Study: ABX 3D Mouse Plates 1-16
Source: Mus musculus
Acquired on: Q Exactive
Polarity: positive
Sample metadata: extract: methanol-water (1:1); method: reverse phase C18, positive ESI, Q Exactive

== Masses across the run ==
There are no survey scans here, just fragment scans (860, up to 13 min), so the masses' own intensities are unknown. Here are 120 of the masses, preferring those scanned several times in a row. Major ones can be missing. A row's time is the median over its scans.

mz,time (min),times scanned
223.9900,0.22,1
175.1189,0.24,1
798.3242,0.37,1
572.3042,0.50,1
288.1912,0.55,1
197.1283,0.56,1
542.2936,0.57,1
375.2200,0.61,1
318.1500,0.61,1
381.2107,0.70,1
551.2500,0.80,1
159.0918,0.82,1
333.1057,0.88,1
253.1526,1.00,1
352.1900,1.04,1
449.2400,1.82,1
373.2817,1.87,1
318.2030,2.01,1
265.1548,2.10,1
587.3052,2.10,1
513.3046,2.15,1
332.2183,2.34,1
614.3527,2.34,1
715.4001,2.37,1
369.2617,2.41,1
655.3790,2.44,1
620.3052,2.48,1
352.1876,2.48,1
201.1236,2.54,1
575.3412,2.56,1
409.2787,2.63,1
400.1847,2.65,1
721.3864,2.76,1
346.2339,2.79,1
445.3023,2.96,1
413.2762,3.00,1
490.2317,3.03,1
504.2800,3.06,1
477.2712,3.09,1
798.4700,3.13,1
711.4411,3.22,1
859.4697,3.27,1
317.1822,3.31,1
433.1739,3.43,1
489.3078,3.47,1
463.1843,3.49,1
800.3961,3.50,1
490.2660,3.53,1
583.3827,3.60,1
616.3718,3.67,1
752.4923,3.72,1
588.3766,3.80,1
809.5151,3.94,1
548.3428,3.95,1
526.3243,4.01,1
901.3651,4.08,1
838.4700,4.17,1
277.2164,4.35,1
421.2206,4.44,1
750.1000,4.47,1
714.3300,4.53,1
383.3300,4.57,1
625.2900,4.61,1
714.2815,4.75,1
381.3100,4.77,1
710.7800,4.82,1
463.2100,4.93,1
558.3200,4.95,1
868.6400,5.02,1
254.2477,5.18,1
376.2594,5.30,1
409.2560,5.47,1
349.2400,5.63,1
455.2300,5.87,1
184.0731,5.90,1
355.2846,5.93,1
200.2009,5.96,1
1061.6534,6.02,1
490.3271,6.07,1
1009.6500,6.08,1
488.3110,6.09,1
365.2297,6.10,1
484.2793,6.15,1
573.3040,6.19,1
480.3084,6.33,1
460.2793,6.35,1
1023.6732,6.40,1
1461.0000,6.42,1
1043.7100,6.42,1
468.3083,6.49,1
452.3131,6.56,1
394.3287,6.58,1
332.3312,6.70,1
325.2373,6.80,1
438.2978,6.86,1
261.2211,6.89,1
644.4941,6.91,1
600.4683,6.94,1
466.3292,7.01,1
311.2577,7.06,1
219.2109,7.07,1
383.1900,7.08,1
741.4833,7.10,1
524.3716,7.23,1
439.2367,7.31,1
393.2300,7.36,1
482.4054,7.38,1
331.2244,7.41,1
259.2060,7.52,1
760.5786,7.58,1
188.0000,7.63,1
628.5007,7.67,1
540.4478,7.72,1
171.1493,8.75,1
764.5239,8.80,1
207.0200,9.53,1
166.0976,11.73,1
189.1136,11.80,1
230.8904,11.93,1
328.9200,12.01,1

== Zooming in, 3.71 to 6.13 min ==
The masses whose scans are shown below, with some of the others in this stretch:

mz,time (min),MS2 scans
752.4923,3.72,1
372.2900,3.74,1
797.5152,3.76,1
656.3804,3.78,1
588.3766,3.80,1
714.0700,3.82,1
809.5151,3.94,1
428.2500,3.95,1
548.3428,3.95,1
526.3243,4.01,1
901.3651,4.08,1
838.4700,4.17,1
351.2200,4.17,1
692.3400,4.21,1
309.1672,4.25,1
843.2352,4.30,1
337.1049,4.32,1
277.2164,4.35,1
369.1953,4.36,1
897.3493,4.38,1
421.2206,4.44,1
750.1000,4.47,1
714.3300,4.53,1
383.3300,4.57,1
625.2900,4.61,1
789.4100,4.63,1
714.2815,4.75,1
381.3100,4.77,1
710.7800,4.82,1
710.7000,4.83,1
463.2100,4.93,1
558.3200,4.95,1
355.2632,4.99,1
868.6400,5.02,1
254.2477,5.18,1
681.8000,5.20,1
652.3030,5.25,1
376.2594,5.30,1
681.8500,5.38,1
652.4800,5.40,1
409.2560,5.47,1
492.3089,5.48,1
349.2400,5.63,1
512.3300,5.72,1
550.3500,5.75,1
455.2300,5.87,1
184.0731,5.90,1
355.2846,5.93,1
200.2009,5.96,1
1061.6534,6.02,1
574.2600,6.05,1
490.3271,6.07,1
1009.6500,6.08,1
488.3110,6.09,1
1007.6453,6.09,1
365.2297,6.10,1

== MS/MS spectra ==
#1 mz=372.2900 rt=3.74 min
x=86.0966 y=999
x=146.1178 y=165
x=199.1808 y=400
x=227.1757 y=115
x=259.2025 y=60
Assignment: Ion formula probably C24H38NO2+. Another ion of the same compound would help confirm this. Confidence 0.72.
Peak assignments:
- 146.1178 = C7H16NO2+
- 86.0966 = C5H12N+

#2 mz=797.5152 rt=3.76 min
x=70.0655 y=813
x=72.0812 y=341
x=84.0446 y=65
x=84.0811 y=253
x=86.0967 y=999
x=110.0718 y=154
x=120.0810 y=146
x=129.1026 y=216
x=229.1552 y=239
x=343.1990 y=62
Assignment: Low-mass fragments fit 129.1026 C6H13N2O+, 120.0810 C8H10N+, 110.0718 C5H8N3+, 86.0967 C5H12N+, 84.0811 C5H10N+, 84.0446 C4H6NO+, 72.0812 C4H10N+, 70.0655 C4H8N+.

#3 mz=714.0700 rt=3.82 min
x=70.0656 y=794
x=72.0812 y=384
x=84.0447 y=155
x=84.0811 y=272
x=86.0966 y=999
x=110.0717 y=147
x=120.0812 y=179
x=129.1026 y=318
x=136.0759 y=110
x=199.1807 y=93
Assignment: Low-mass fragments fit 136.0759 C8H10NO+, 129.1026 C6H13N2O+, 120.0812 C8H10N+, 110.0717 C5H8N3+, 86.0966 C5H12N+, 84.0811 C5H10N+, 84.0447 C4H6NO+, 72.0812 C4H10N+, 70.0656 C4H8N+.

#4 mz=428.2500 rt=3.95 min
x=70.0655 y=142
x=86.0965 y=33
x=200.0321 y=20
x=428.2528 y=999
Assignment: C22H35N3NaO4+; most likely C22H35N3O4 as [M+Na]+. No structure assigned. Another ion of the same compound would help confirm this. Confidence 0.72.
Peak assignments:
- 428.2528 = precursor
- 200.0321 = C9H7NNaO3+
- 86.0965 = C5H12N+
- 70.0655 = C4H8N+

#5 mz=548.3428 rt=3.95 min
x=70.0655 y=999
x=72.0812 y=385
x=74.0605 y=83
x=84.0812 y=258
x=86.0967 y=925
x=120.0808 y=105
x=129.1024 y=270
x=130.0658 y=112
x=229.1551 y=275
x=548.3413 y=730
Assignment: Low-mass fragments fit 130.0658 C9H8N+, 129.1024 C6H13N2O+, 120.0808 C8H10N+, 86.0967 C5H12N+, 84.0812 C5H10N+, 74.0605 C3H8NO+, 72.0812 C4H10N+, 70.0655 C4H8N+.

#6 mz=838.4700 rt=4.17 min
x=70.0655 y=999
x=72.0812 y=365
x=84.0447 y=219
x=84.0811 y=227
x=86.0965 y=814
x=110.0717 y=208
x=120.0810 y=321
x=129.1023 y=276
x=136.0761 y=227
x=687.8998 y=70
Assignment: Low-mass fragments fit 136.0761 C8H10NO+, 129.1023 C6H13N2O+, 120.0810 C8H10N+, 110.0717 C5H8N3+, 86.0965 C5H12N+, 84.0811 C5H10N+, 84.0447 C4H6NO+, 72.0812 C4H10N+, 70.0655 C4H8N+.

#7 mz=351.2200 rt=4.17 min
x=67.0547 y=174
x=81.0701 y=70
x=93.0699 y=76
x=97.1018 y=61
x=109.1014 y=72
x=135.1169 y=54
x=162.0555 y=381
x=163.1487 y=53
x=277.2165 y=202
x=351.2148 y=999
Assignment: Low-mass fragments fit 163.1487 C12H19+, 135.1169 C10H15+, 109.1014 C8H13+, 97.1018 C7H13+, 93.0699 C7H9+, 81.0701 C6H9+, 67.0547 C5H7+. Tentative formulas, best first: C20H32ClN2O+, score 0.30.

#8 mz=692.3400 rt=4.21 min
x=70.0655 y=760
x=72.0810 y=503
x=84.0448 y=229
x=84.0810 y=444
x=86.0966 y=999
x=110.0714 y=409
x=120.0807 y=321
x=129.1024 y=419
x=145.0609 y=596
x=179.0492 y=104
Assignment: Low-mass fragments fit 145.0609 C5H9N2O3+, 129.1024 C6H13N2O+, 120.0807 C8H10N+, 110.0714 C5H8N3+, 86.0966 C5H12N+, 84.0810 C5H10N+, 84.0448 C4H6NO+, 72.0810 C4H10N+, 70.0655 C4H8N+.

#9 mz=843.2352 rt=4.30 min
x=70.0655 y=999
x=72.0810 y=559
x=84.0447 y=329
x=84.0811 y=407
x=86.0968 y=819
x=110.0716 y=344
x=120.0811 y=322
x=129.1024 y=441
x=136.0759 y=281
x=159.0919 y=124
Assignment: Low-mass fragments fit 159.0919 C10H11N2+, 136.0759 C8H10NO+, 129.1024 C6H13N2O+, 120.0811 C8H10N+, 110.0716 C5H8N3+, 86.0968 C5H12N+, 84.0811 C5H10N+, 84.0447 C4H6NO+, 72.0810 C4H10N+, 70.0655 C4H8N+.

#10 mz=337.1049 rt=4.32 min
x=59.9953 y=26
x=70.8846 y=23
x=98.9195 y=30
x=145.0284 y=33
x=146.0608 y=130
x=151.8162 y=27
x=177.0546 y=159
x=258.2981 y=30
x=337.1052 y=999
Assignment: Ion formula probably C18H18NaO5+. A better scan would help confirm this.

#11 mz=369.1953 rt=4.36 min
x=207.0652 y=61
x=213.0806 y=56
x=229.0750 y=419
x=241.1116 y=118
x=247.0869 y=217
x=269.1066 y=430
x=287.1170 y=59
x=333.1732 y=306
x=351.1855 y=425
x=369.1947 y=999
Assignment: Ion formula probably C17H29N4O3S+. A better scan would help confirm this. Confidence 0.69.
Peak assignments:
- 369.1947 = precursor
- 351.1855 = C17H27N4O2S+ loss of H2O
- 287.1170 = C11H19N4O3S+ loss of C6H10
- 269.1066 = C11H17N4O2S+ loss of C6H12O
- 247.0869 = C8H15N4O3S+ loss of C9H14
- 241.1116 = C10H17N4OS+ loss of C7H12O2
- 229.0750 = C8H13N4O2S+ loss of C9H16O
- 213.0806 = C8H13N4OS+ loss of C9H16O2

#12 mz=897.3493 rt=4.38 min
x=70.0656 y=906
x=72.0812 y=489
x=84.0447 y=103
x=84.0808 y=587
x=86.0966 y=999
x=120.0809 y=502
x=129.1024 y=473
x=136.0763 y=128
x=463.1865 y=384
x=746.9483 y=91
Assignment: Low-mass fragments fit 136.0763 C8H10NO+, 129.1024 C6H13N2O+, 120.0809 C8H10N+, 86.0966 C5H12N+, 84.0808 C5H10N+, 84.0447 C4H6NO+, 72.0812 C4H10N+, 70.0656 C4H8N+.

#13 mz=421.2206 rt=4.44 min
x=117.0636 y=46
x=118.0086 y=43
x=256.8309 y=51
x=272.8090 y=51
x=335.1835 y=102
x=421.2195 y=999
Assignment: Ion formula probably C21H34NaO7+. A better scan would help confirm this.

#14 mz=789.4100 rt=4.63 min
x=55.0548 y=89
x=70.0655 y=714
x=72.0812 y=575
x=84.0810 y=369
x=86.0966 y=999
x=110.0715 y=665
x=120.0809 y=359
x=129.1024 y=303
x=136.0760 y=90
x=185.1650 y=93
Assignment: Low-mass fragments fit 136.0760 C8H10NO+, 129.1024 C6H13N2O+, 120.0809 C8H10N+, 110.0715 C5H8N3+, 86.0966 C5H12N+, 84.0810 C5H10N+, 72.0812 C4H10N+, 70.0655 C4H8N+, 55.0548 C4H7+.

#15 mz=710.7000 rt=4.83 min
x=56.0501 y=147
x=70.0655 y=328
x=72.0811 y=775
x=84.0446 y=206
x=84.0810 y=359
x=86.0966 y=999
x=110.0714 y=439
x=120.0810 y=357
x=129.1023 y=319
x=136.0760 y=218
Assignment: Low-mass fragments fit 136.0760 C8H10NO+, 129.1023 C6H13N2O+, 120.0810 C8H10N+, 110.0714 C5H8N3+, 86.0966 C5H12N+, 84.0810 C5H10N+, 84.0446 C4H6NO+, 72.0811 C4H10N+, 70.0655 C4H8N+, 56.0501 C3H6N+.

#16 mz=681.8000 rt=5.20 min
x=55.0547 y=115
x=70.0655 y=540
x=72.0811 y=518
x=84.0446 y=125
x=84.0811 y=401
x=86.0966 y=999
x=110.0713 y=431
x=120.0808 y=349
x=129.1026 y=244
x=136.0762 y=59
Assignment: Low-mass fragments fit 136.0762 C8H10NO+, 129.1026 C6H13N2O+, 120.0808 C8H10N+, 110.0713 C5H8N3+, 86.0966 C5H12N+, 84.0811 C5H10N+, 84.0446 C4H6NO+, 72.0811 C4H10N+, 70.0655 C4H8N+, 55.0547 C4H7+.

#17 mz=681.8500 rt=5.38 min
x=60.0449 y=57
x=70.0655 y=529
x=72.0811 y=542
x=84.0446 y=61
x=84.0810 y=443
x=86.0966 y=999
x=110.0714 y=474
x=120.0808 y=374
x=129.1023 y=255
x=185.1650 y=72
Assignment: Low-mass fragments fit 129.1023 C6H13N2O+, 120.0808 C8H10N+, 110.0714 C5H8N3+, 86.0966 C5H12N+, 84.0810 C5H10N+, 84.0446 C4H6NO+, 72.0811 C4H10N+, 70.0655 C4H8N+, 60.0449 C2H6NO+.

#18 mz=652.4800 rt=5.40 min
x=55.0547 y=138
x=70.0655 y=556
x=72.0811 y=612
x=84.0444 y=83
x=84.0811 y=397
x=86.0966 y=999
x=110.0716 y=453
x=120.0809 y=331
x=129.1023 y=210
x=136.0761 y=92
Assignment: Low-mass fragments fit 136.0761 C8H10NO+, 129.1023 C6H13N2O+, 120.0809 C8H10N+, 110.0716 C5H8N3+, 86.0966 C5H12N+, 84.0811 C5H10N+, 84.0444 C4H6NO+, 72.0811 C4H10N+, 70.0655 C4H8N+, 55.0547 C4H7+. Tentative formulas, best first: C38H62N5O4+, score 0.12.

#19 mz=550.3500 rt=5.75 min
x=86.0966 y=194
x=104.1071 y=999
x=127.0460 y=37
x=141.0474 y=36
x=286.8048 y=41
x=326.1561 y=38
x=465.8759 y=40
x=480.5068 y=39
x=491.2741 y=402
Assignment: Low-mass fragments fit 104.1071 C5H14NO+, 86.0966 C5H12N+.

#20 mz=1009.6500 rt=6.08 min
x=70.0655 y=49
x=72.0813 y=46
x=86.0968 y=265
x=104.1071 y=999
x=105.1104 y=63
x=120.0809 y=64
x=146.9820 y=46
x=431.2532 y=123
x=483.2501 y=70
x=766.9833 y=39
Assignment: Low-mass fragments fit 120.0809 C8H10N+, 104.1071 C5H14NO+, 86.0968 C5H12N+.

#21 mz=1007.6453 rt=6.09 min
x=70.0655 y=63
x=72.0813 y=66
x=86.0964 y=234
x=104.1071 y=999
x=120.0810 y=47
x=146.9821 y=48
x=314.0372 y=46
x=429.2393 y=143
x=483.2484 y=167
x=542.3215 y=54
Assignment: Low-mass fragments fit 104.1071 C5H14NO+, 86.0964 C5H12N+, 72.0813 C4H10N+, 70.0655 C4H8N+.

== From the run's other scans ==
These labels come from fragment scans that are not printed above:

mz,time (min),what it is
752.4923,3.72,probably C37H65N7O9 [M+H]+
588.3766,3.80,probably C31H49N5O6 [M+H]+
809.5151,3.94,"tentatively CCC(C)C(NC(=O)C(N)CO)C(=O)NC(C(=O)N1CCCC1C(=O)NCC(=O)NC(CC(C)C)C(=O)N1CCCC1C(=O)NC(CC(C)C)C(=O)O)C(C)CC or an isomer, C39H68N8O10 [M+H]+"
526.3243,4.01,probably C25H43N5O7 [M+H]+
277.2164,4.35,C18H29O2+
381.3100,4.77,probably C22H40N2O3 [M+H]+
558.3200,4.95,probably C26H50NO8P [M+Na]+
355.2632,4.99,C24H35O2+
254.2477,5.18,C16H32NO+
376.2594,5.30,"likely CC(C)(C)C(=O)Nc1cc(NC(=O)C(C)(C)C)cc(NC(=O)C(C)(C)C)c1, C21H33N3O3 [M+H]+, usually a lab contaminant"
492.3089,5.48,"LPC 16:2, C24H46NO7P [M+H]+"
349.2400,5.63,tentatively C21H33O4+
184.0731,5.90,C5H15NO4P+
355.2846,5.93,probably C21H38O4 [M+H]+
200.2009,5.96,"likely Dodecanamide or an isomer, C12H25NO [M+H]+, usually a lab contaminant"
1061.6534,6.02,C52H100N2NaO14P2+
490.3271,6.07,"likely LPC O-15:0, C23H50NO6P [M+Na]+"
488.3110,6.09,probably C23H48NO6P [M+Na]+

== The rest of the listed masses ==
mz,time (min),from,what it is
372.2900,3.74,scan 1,tentatively C24H38NO2+
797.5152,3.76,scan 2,unknown
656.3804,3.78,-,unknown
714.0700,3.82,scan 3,unknown
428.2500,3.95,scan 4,probably C22H35N3O4 [M+Na]+
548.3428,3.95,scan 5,unknown
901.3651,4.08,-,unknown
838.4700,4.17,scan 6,unknown
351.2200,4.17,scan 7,unknown
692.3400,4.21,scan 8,unknown
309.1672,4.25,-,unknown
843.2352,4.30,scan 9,unknown
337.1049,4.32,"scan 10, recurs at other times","tentatively C18H18NaO5+ (perhaps background, or a peak's tail)"
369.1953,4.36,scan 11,tentatively C17H29N4O3S+
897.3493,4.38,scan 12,unknown
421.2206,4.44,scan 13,tentatively C21H34NaO7+
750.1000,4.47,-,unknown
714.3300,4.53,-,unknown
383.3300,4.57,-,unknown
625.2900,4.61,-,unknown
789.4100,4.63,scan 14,unknown
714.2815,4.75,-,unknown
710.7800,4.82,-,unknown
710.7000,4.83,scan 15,unknown
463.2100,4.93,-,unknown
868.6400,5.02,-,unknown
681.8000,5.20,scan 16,unknown
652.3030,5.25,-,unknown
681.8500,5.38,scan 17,unknown
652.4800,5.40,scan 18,unknown
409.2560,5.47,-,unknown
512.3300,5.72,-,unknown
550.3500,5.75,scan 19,unknown
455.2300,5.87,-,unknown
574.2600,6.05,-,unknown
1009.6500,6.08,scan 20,unknown
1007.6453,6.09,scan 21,unknown
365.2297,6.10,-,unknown